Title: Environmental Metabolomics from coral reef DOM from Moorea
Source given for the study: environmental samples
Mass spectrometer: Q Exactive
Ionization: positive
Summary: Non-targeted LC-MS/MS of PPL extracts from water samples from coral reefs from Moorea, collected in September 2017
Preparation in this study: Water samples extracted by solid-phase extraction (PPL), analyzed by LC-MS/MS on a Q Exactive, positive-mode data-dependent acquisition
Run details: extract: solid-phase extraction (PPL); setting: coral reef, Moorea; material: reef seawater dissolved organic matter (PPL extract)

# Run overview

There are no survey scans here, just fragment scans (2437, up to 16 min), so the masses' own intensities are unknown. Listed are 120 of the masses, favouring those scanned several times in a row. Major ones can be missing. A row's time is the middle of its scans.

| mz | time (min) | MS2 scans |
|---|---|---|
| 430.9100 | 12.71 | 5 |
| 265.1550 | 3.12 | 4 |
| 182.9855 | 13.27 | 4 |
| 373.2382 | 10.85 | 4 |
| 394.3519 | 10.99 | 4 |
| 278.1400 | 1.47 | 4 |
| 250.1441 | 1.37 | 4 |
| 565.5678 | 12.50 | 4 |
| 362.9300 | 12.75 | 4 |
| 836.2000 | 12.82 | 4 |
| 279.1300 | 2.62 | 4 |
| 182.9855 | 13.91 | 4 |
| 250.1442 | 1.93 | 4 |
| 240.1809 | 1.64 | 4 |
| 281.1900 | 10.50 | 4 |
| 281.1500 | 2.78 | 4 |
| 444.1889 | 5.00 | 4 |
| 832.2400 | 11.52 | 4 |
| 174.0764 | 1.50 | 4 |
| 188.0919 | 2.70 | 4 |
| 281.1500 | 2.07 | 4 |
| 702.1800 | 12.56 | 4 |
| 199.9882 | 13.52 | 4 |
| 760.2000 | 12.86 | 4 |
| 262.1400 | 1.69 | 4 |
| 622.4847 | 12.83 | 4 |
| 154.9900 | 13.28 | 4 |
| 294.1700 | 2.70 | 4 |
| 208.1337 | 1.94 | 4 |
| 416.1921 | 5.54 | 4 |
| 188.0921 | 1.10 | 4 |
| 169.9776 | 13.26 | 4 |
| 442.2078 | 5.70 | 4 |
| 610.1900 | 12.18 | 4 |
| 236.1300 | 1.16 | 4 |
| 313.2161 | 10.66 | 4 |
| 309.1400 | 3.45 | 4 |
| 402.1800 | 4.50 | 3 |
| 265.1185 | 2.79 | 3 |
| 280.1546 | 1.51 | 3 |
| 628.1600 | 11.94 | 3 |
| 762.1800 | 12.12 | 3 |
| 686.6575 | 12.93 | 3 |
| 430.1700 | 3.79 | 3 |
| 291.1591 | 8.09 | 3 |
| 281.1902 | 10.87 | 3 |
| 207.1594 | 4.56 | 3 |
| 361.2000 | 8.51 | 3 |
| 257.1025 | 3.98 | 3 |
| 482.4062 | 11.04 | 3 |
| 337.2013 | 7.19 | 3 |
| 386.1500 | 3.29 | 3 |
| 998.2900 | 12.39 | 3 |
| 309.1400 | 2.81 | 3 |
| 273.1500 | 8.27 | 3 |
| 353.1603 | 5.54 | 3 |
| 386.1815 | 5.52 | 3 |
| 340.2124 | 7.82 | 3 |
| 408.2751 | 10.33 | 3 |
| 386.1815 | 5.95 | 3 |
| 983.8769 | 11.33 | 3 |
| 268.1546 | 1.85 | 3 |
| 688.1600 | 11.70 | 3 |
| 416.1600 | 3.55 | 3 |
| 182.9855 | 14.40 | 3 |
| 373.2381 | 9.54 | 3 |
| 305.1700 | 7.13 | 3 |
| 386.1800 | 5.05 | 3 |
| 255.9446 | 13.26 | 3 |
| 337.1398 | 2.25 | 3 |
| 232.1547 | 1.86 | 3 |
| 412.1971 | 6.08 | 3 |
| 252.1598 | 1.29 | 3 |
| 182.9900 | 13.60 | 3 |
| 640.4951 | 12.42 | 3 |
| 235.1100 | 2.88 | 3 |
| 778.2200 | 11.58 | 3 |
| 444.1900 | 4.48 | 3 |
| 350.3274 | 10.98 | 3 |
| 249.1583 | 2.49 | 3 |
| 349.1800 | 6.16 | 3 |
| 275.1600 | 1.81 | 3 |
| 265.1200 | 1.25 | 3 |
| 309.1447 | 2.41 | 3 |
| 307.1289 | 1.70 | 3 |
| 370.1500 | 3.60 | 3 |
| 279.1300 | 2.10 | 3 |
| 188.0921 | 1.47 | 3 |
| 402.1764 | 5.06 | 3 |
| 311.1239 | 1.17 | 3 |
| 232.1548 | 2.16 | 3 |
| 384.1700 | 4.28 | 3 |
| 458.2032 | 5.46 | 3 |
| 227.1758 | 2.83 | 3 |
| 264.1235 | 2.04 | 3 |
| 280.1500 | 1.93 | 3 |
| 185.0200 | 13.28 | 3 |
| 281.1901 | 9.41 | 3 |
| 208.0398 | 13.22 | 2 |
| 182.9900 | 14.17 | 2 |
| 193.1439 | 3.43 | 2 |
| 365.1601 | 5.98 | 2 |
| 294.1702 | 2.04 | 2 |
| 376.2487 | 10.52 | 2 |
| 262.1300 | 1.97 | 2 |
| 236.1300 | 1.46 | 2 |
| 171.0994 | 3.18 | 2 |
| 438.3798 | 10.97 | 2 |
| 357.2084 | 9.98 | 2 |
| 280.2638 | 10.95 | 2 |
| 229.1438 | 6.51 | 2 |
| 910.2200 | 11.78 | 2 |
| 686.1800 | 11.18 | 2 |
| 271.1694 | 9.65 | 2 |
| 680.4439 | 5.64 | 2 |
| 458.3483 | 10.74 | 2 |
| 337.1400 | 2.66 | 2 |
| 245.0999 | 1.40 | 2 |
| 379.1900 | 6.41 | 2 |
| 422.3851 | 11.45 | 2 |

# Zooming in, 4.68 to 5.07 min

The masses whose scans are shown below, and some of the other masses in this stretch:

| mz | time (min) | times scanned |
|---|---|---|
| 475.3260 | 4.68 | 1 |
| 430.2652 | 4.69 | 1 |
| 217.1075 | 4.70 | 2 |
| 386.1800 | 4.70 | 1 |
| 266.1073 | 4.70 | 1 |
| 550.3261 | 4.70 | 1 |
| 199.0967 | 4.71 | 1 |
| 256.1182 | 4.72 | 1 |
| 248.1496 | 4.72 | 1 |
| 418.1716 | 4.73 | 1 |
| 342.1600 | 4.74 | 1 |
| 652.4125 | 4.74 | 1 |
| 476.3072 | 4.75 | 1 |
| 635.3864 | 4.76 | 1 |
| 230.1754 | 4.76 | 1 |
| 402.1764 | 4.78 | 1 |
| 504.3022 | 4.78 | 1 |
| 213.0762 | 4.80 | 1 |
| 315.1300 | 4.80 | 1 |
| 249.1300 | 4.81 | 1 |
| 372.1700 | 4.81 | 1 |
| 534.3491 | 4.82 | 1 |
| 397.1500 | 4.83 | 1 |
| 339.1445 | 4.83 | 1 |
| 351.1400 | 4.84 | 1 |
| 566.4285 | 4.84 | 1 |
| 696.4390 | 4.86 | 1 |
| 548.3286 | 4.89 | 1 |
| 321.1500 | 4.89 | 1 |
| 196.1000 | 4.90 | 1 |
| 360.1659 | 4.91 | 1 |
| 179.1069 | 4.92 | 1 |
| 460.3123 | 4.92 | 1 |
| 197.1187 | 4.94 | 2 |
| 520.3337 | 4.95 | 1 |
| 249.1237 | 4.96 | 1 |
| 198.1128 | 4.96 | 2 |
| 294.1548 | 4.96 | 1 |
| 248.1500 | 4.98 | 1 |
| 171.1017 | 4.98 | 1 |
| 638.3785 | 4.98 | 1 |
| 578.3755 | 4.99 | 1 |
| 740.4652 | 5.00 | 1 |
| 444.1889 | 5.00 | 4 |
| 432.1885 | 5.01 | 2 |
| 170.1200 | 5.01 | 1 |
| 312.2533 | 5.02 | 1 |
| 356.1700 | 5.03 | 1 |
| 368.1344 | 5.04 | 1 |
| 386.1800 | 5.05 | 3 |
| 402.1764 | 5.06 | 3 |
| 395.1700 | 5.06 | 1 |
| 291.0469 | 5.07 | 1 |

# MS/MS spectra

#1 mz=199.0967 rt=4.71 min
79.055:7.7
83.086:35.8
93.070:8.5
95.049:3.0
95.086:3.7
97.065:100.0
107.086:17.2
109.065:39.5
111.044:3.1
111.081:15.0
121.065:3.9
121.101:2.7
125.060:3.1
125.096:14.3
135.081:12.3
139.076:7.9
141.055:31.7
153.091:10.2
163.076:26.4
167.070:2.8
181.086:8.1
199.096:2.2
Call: Composition C10H15O4+; not identified further.
Fragment ions: 79.055 = C6H7+; 83.086 = C6H11+; 93.070 = C7H9+; 97.065 = C6H9O+; 107.086 = C8H11+; 109.065 = C7H9O+; 111.081 = C7H11O+; 125.096 = C8H13O+; 135.081 = C9H11O+; 139.076 = C8H11O2+; 141.055 = C7H9O3+; 153.091 = C9H13O2+; 163.076 = C10H11O2+; 181.086 = C10H13O3+; 199.096 = precursor

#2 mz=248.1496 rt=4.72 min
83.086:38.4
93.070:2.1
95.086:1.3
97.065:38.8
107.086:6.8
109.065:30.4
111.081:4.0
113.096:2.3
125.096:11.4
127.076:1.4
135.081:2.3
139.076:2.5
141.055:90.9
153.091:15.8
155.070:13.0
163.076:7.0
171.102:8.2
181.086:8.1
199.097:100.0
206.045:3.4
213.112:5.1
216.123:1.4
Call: Ion C11H22NO5+, likely [M+NH4]+ of C11H18O5; structure open.
Fragment ions: 83.086 = C6H11+; 97.065 = C6H9O+; 107.086 = C8H11+; 109.065 = C7H9O+; 125.096 = C8H13O+; 153.091 = C9H13O2+; 155.070 = C8H11O3+; 163.076 = C10H11O2+; 171.102 = C9H15O3+; 181.086 = C10H13O3+; 199.097 = C10H15O4+; 213.112 = C11H17O4+

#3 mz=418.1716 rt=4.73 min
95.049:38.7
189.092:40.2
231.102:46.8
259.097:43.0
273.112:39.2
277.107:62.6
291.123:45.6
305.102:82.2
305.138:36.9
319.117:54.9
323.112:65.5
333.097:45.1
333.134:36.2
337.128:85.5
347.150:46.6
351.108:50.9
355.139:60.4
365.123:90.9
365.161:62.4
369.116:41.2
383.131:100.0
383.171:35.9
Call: Ion C18H28NO10+, likely [M+NH4]+ of C18H24O10; structure open.
Fragment ions: 95.049 = C6H7O+; 189.092 = C12H13O2+; 259.097 = C15H15O4+; 273.112 = C16H17O4+; 277.107 = C15H17O5+; 291.123 = C16H19O5+; 305.102 = C16H17O6+; 305.138 = C17H21O5+; 319.117 = C17H19O6+; 323.112 = C16H19O7+; 333.097 = C17H17O7+; 337.128 = C17H21O7+; 351.108 = C17H19O8+; 355.139 = C17H23O8+; 365.123 = C18H21O8+

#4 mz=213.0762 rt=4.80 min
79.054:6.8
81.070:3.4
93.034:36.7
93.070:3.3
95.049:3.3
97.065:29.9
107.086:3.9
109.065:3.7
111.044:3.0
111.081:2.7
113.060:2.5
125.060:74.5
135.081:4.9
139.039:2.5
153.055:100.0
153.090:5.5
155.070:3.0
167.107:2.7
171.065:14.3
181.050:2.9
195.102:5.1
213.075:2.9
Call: Ion C10H13O5+, likely [M+H]+ of C10H12O5; structure open.
Fragment ions: 79.054 = C6H7+; 93.034 = C6H5O+; 97.065 = C6H9O+; 125.060 = C7H9O2+; 135.081 = C9H11O+; 153.055 = C8H9O3+; 171.065 = C8H11O4+; 213.075 = precursor

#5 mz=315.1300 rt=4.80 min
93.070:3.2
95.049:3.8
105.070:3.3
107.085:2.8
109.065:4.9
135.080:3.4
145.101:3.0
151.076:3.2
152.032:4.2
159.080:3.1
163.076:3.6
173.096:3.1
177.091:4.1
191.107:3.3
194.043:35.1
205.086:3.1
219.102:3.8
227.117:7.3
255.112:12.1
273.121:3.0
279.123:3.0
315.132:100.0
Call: Low-mass fragments fit 151.076 C9H11O2+, 135.080 C9H11O+, 109.065 C7H9O+, 107.085 C8H11+, 105.070 C8H9+, 95.049 C6H7O+, 93.070 C7H9+.

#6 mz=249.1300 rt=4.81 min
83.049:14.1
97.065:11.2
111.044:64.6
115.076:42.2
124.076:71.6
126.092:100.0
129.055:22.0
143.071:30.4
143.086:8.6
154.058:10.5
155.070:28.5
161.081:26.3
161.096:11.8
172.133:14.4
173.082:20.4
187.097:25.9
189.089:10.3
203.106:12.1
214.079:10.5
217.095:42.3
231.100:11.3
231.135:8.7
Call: Low-mass fragments fit 143.086 C11H11+, 97.065 C6H9O+, 83.049 C5H7O+.

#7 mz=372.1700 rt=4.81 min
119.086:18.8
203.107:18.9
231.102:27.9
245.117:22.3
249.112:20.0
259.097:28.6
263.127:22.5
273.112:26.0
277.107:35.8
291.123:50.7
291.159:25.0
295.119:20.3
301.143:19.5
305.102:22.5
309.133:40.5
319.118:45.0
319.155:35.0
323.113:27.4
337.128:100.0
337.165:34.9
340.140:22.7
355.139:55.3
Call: Reads as calcium adduct ion (CaC16H30NO6+).

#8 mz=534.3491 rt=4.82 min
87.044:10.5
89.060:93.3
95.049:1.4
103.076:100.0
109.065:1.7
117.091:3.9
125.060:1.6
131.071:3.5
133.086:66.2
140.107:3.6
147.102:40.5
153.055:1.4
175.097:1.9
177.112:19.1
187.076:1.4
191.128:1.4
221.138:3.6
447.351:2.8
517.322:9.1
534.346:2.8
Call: [M+NH4]+ of C23H48O12, probably COCCOCCOCCOCCOCCOCCOCCOCCOCCOCCOCCO.
Structure candidates for C23H48O12 [M+NH4]+, most likely first: COCCOCCOCCOCCOCCOCCOCCOCCOCCOCCOCCO, p=77%; something else, p=23%
Fragment ions: 87.044 = C4H7O2+; 89.060 = C4H9O2+; 103.076 = C5H11O2+ (*CCOCCOC); 133.086 = C6H13O3+; 147.102 = C7H15O3+ (*CCOCCOCCOC); 177.112 = C8H17O4+; 517.322 = C23H49O12+; 534.346 = precursor

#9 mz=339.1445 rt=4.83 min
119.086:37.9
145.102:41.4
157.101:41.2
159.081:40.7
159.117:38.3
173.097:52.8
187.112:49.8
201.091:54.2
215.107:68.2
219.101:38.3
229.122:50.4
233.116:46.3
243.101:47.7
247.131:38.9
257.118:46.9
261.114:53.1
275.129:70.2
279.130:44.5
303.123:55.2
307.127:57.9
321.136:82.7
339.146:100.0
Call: Ion C17H23O7+, likely [M+H]+ of C17H22O7; structure open.
Fragment ions: 119.086 = C9H11+; 157.101 = C12H13+; 159.081 = C11H11O+; 159.117 = C12H15+; 173.097 = C12H13O+; 187.112 = C13H15O+; 201.091 = C13H13O2+; 215.107 = C14H15O2+; 219.101 = C13H15O3+; 229.122 = C15H17O2+; 243.101 = C15H15O3+; 257.118 = C16H17O3+; 275.129 = C16H19O4+; 303.123 = C17H19O5+; 339.146 = precursor

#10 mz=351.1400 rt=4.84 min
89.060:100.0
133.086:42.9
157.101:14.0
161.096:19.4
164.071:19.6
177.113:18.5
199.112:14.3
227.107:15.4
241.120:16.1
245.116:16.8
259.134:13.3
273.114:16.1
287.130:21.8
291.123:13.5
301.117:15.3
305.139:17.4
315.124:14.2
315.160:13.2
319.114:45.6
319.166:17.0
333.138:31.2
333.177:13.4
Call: Neutral losses: CH4O to 319.114. Low-mass fragments fit 157.101 C12H13+, 133.086 C6H13O3+, 89.060 C4H9O2+.

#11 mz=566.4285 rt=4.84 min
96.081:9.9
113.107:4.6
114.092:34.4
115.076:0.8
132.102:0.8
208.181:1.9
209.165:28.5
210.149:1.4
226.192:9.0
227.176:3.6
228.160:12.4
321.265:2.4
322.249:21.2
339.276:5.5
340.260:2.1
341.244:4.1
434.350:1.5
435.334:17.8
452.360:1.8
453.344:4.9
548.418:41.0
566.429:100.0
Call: [M+H]+ of C30H55N5O5; best candidate, uncertain: O=C1CCCCCNC(=O)CCCCCNC(=O)CCCCCNC(=O)CCCCCNC(=O)CCCCCN1.
Structure candidates for C30H55N5O5 [M+H]+, most likely first: O=C1CCCCCNC(=O)CCCCCNC(=O)CCCCCNC(=O)CCCCCNC(=O)CCCCCN1, p=58%; something else, p=42%
Fragment ions: 96.081 = C6H10N+; 113.107 = C6H13N2+; 114.092 = C6H12NO+; 208.181 = C12H22N3+; 209.165 = C12H21N2O+; 226.192 = C12H24N3O+; 227.176 = C12H23N2O2+; 228.160 = C12H22NO3+; 321.265 = C18H33N4O+; 322.249 = C18H32N3O2+; 339.276 = C18H35N4O2+; 340.260 = C18H34N3O3+; 341.244 = C18H33N2O4+; 435.334 = C24H43N4O3+; 452.360 = C24H46N5O3+; 453.344 = C24H45N4O4+; 548.418 = C30H54N5O4+; 566.429 = precursor

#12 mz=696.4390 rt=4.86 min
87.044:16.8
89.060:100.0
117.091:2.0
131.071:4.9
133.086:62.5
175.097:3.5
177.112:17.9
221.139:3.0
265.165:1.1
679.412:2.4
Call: [M+NH4]+ of C30H62O16, probably HO-PEG15-OH, OCCOCCOCCOCCOCCOCCOCCOCCOCCOCCOCCOCCOCCOCCOCCO.
Structure candidates for C30H62O16 [M+NH4]+, most likely first: HO-PEG15-OH, OCCOCCOCCOCCOCCOCCOCCOCCOCCOCCOCCOCCOCCOCCOCCO, p=89%; something else, p=11%
Fragment ions: 87.044 = C4H7O2+; 89.060 = C4H9O2+ (*CCOCCO); 131.071 = C6H11O3+; 133.086 = C6H13O3+ (*CCOCCOCCO); 177.112 = C8H17O4+ (*CCOCCOCCOCCO)

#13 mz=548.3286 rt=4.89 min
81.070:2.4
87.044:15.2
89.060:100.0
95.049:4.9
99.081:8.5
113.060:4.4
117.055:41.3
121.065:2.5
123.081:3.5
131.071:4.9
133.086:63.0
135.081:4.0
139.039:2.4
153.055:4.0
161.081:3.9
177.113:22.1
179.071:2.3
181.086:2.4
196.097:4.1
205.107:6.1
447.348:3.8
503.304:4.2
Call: Ion C23H50NO13+, likely [M+NH4]+ of C23H46O13; structure open.
Structure candidates for C23H46O13 [M+NH4]+, most likely first: O=C(O)CCOCCOCCOCCOCCOCCOCCOCCOCCOCCOCCO, p=20%; COC(=O)COCCOCCOCCOCCOCCOCCOCCOCCOCCOCCO, p=12%; O=COCCOCCOCCOCCOCCOCCOCCOCCOCCOCCOCCO (in silico), p=11%; something else, p=57%
Fragment ions: 87.044 = C4H7O2+; 89.060 = C4H9O2+; 95.049 = C6H7O+; 99.081 = C6H11O+; 113.060 = C6H9O2+; 117.055 = C5H9O3+; 131.071 = C6H11O3+; 133.086 = C6H13O3+; 177.113 = C8H17O4+; 196.097 = C10H14NO3+; 205.107 = C9H17O5+

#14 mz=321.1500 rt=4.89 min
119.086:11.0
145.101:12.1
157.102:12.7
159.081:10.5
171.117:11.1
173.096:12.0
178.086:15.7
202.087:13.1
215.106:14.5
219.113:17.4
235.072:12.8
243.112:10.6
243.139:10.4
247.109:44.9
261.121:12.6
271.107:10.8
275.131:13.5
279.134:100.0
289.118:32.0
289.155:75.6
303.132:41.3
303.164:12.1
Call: Low-mass fragments fit 171.117 C13H15+, 157.102 C12H13+, 119.086 C9H11+.

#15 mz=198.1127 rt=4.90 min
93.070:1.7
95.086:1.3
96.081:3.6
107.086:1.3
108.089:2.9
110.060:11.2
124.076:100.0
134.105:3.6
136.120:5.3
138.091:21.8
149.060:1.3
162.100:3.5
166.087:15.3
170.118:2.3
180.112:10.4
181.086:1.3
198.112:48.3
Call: Ion C10H16NO3+, likely [M+H]+ of C10H15NO3; structure open.
Fragment ions: 110.060 = C6H8NO+; 124.076 = C7H10NO+; 138.091 = C8H12NO+; 166.087 = C9H12NO2+; 198.112 = precursor

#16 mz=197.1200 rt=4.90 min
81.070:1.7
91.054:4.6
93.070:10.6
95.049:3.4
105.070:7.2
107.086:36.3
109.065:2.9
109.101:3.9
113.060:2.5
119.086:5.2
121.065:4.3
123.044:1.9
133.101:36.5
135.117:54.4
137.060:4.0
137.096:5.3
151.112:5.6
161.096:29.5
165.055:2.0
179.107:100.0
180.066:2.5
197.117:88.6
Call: Ion C11H17O3+, likely [M+H]+ of C11H16O3; structure open.
Structure candidates for C11H16O3 [M+H]+, most likely first: Loliolide, CC1(C)CC(O)CC2(C)OC(=O)C=C12, p=29%; something else, p=71%
Fragment ions: 91.054 = C7H7+; 93.070 = C7H9+; 105.070 = C8H9+; 107.086 = C8H11+; 119.086 = C9H11+; 121.065 = C8H9O+; 133.101 = C10H13+; 135.117 = C10H15+; 137.060 = C8H9O2+; 137.096 = C9H13O+; 151.112 = C10H15O+; 161.096 = C11H13O+; 179.107 = C11H15O2+; 197.117 = precursor

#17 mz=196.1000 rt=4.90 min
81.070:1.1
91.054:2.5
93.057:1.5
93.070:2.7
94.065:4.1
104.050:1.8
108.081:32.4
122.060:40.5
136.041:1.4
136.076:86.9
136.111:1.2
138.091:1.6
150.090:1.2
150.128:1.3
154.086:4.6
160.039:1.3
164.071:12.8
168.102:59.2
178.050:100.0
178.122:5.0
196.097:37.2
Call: Ion C10H14NO3+, likely [M+H]+ of C10H13NO3; structure open.
Fragment ions: 94.065 = C6H8N+; 108.081 = C7H10N+; 122.060 = C7H8NO+; 136.076 = C8H10NO+; 154.086 = C8H12NO2+; 164.071 = C9H10NO2+; 168.102 = C9H14NO2+; 196.097 = precursor

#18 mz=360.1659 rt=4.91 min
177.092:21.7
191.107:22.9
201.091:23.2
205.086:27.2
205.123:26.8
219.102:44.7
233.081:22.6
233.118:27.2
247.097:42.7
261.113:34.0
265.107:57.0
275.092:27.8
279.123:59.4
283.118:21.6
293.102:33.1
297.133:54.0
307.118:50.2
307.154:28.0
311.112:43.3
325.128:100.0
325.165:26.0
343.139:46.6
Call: Ion C16H26NO8+, likely [M+NH4]+ of C16H22O8; structure open.
Fragment ions: 177.092 = C11H13O2+; 191.107 = C12H15O2+; 201.091 = C13H13O2+; 205.123 = C13H17O2+; 219.102 = C13H15O3+; 233.081 = C13H13O4+; 233.118 = C14H17O3+; 247.097 = C14H15O4+; 261.113 = C15H17O4+; 265.107 = C14H17O5+; 275.092 = C15H15O5+; 279.123 = C15H19O5+; 283.118 = C14H19O6+; 293.102 = C15H17O6+; 307.118 = C16H19O6+; 311.112 = C15H19O7+; 325.128 = C16H21O7+; 343.139 = C16H23O8+

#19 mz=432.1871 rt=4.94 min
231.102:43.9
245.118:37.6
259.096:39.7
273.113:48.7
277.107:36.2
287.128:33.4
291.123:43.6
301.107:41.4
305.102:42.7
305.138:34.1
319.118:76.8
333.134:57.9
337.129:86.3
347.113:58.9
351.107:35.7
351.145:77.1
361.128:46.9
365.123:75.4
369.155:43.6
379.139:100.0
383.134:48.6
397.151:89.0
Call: Ion C19H30NO10+, likely [M+NH4]+ of C19H26O10; structure open.
Fragment ions: 231.102 = C14H15O3+; 273.113 = C16H17O4+; 287.128 = C17H19O4+; 291.123 = C16H19O5+; 301.107 = C17H17O5+; 305.102 = C16H17O6+; 305.138 = C17H21O5+; 319.118 = C17H19O6+; 333.134 = C18H21O6+; 337.129 = C17H21O7+; 347.113 = C18H19O7+; 351.107 = C17H19O8+; 351.145 = C18H23O7+; 361.128 = C19H21O7+; 365.123 = C18H21O8+; 369.155 = C18H25O8+; 379.139 = C19H23O8+; 383.134 = C18H23O9+; 397.151 = C19H25O9+

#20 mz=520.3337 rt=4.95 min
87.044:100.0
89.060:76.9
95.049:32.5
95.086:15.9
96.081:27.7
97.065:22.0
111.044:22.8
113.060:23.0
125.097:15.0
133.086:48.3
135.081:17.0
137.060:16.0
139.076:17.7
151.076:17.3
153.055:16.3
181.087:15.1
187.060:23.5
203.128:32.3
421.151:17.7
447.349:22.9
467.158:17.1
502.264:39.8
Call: Tentative composition C22H50NO12+.
Fragment ions: 87.044 = C4H7O2+; 89.060 = C4H9O2+; 95.049 = C6H7O+; 95.086 = C7H11+; 97.065 = C6H9O+; 111.044 = C6H7O2+; 113.060 = C6H9O2+; 125.097 = C8H13O+; 133.086 = C6H13O3+; 135.081 = C9H11O+; 137.060 = C8H9O2+; 139.076 = C8H11O2+; 151.076 = C9H11O2+; 153.055 = C8H9O3+; 181.087 = C10H13O3+; 187.060 = C8H11O5+; 203.128 = C10H19O4+

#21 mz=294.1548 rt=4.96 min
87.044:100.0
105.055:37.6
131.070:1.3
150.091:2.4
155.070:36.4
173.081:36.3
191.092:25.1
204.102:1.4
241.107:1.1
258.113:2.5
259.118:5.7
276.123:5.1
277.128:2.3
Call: [M+NH4]+ of C12H20O7; best candidate, uncertain: 3R-[3R-(3R-Hydroxybutyryloxy)-butyryloxy)buteric acid, CC(O)CC(=O)OC(C)CC(=O)OC(C)CC(=O)O.
Structure candidates for C12H20O7 [M+NH4]+, most likely first: 3R-[3R-(3R-Hydroxybutyryloxy)-butyryloxy)buteric acid, CC(O)CC(=O)OC(C)CC(=O)OC(C)CC(=O)O, p=70%; something else, p=30%
Fragment ions: 87.044 = C4H7O2+; 105.055 = C4H9O3+; 155.070 = C8H11O3+; 173.081 = C8H13O4+; 191.092 = C8H15O5+; 259.118 = C12H19O6+

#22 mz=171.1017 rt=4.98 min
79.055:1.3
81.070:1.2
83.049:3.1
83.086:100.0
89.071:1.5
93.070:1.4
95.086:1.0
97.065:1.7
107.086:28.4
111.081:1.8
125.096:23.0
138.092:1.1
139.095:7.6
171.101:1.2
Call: Composition C9H15O3+; not identified further. Class: Lactones.
Fragment ions: 83.086 = C6H11+; 107.086 = C8H11+; 125.096 = C8H13O+; 171.101 = precursor

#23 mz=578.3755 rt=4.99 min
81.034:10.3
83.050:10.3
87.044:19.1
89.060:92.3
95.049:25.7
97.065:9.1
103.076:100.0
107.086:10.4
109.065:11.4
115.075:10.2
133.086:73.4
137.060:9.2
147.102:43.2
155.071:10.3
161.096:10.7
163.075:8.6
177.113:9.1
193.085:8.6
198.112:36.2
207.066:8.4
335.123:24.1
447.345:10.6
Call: Tentative composition C25H56NO13+. Class: Organooxygen compounds.
Fragment ions: 81.034 = C5H5O+; 83.050 = C5H7O+; 87.044 = C4H7O2+; 89.060 = C4H9O2+; 95.049 = C6H7O+; 97.065 = C6H9O+; 103.076 = C5H11O2+; 107.086 = C8H11+; 109.065 = C7H9O+; 115.075 = C6H11O2+; 133.086 = C6H13O3+; 137.060 = C8H9O2+; 147.102 = C7H15O3+; 155.071 = C8H11O3+; 161.096 = C11H13O+; 177.113 = C8H17O4+; 193.085 = C11H13O3+; 198.112 = C10H16NO3+; 207.066 = C11H11O4+

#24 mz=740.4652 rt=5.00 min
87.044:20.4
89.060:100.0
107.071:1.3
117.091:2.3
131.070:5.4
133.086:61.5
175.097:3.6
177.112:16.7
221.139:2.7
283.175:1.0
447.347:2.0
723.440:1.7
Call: [M+NH4]+ of C32H66O17, probably HO-PEG16-OH, OCCOCCOCCOCCOCCOCCOCCOCCOCCOCCOCCOCCOCCOCCOCCOCCO.
Structure candidates for C32H66O17 [M+NH4]+, most likely first: HO-PEG16-OH, OCCOCCOCCOCCOCCOCCOCCOCCOCCOCCOCCOCCOCCOCCOCCOCCO, p=84%; something else, p=16%
Fragment ions: 87.044 = C4H7O2+; 89.060 = C4H9O2+ (*CCOCCO); 131.070 = C6H11O3+; 133.086 = C6H13O3+ (*CCOCCOCCO); 177.112 = C8H17O4+ (*CCOCCOCCOCCO)

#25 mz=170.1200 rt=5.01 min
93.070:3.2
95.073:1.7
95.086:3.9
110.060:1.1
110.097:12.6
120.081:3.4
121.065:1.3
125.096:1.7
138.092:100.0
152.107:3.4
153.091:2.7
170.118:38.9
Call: Ion C9H16NO2+, likely [M+H]+ of C9H15NO2; structure open.
Fragment ions: 110.097 = C7H12N+; 138.092 = C8H12NO+; 170.118 = precursor

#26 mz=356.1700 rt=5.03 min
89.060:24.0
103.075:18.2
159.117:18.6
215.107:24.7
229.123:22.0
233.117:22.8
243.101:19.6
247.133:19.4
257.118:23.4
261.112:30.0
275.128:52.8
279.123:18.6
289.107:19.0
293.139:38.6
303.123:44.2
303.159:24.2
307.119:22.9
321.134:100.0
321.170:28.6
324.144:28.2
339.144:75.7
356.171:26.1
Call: Composition C17H26NO7+; not identified further.
Fragment ions: 89.060 = C4H9O2+; 103.075 = C5H11O2+; 159.117 = C12H15+; 215.107 = C14H15O2+; 229.123 = C15H17O2+; 233.117 = C14H17O3+; 243.101 = C15H15O3+; 247.133 = C15H19O3+; 257.118 = C16H17O3+; 261.112 = C15H17O4+; 275.128 = C16H19O4+; 279.123 = C15H19O5+; 289.107 = C16H17O5+; 293.139 = C16H21O5+; 303.123 = C17H19O5+; 307.119 = C16H19O6+; 321.134 = C17H21O6+; 324.144 = C16H22NO6+; 339.144 = C17H23O7+; 356.171 = precursor

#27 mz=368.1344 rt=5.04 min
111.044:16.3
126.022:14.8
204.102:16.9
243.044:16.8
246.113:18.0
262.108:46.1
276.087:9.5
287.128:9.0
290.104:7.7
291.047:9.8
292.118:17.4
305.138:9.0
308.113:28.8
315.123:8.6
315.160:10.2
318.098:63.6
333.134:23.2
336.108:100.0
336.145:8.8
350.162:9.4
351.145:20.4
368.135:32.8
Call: Ion C17H22NO8+, likely [M+H]+ of C17H21NO8; structure open.
Fragment ions: 111.044 = C6H7O2+; 204.102 = C12H14NO2+; 246.113 = C14H16NO3+; 262.108 = C14H16NO4+; 276.087 = C14H14NO5+; 292.118 = C15H18NO5+; 308.113 = C15H18NO6+; 318.098 = C16H16NO6+; 336.108 = C16H18NO7+; 368.135 = precursor

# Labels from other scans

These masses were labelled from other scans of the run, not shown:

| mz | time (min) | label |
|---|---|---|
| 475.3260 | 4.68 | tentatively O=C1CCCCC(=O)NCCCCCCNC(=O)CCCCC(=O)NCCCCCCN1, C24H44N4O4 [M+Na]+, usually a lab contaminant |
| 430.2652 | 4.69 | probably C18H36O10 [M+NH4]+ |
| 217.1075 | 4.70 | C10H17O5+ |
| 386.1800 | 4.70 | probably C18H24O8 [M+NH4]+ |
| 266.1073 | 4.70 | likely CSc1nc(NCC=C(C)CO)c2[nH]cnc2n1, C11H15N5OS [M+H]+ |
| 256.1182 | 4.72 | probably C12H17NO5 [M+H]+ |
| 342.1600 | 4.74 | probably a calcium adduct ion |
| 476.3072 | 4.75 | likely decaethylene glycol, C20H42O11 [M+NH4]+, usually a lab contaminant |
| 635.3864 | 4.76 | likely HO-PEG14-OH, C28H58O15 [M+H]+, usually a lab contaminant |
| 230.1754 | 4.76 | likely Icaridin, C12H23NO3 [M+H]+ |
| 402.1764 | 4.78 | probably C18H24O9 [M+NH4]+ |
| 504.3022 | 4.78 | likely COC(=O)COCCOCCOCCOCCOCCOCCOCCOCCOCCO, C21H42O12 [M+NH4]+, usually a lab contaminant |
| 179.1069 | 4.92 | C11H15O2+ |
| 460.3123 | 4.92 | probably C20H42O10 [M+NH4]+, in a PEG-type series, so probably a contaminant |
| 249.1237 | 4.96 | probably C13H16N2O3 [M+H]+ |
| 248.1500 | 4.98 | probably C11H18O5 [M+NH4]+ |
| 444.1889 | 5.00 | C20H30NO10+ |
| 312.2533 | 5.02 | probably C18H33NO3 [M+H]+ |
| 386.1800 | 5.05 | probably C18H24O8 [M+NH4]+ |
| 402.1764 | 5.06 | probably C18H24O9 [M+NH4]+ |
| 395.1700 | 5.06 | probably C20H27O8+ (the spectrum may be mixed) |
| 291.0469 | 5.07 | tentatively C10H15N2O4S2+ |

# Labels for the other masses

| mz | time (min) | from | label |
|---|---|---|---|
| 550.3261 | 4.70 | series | likely an ethoxylated polymer, in a series with steps of C2H4O |
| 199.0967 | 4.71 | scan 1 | C10H15O4+ |
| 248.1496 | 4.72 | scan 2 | probably C11H18O5 [M+NH4]+ |
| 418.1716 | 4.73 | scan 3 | probably C18H24O10 [M+NH4]+ |
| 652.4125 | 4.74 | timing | probably [M+NH4]+ of the molecule that gives 635.3864 (likely HO-PEG14-OH), usually a lab contaminant |
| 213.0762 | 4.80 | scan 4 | probably C10H12O5 [M+H]+ |
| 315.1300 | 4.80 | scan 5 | unknown |
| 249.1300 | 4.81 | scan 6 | unknown |
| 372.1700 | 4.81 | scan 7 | probably a calcium adduct ion |
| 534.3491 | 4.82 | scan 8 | likely COCCOCCOCCOCCOCCOCCOCCOCCOCCOCCOCCO, C23H48O12 [M+NH4]+, usually a lab contaminant |
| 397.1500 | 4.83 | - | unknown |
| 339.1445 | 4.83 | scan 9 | probably C17H22O7 [M+H]+ |
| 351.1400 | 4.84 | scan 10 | unknown |
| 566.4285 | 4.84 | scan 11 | tentatively O=C1CCCCCNC(=O)CCCCCNC(=O)CCCCCNC(=O)CCCCCNC(=O)CCCCCN1, C30H55N5O5 [M+H]+, usually a lab contaminant |
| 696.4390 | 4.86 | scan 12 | likely HO-PEG15-OH, C30H62O16 [M+NH4]+, usually a lab contaminant |
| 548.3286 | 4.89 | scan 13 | probably C23H46O13 [M+NH4]+, in a PEG-type series, so probably a contaminant |
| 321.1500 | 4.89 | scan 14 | unknown |
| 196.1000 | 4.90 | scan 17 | probably C10H13NO3 [M+H]+ |
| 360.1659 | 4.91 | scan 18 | probably C16H22O8 [M+NH4]+ |
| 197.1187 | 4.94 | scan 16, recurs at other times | probably C11H16O3 [M+H]+ (perhaps background, or a peak's tail) |
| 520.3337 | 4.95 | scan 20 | tentatively C22H50NO12+, in a PEG-type series, so probably a contaminant |
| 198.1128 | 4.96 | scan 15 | probably C10H15NO3 [M+H]+ |
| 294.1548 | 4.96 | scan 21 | tentatively 3R-[3R-(3R-Hydroxybutyryloxy)-butyryloxy)buteric acid, C12H20O7 [M+NH4]+ |
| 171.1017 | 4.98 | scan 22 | C9H15O3+ |
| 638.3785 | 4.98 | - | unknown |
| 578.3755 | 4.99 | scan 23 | tentatively C25H56NO13+, in a PEG-type series, so probably a contaminant |
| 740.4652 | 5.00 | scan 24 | likely HO-PEG16-OH, C32H66O17 [M+NH4]+, usually a lab contaminant |
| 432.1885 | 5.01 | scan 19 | probably C19H26O10 [M+NH4]+ |
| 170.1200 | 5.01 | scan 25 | probably C9H15NO2 [M+H]+ |
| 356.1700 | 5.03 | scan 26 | C17H26NO7+ |
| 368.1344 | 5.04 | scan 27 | probably C17H21NO8 [M+H]+ |

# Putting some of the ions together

- At 4.76 min, 2 masses probably come from one molecule, likely HO-PEG14-OH (C28H58O15), usually a lab contaminant: 635.3864 [M+H]+ and 652.4125 [M+NH4]+.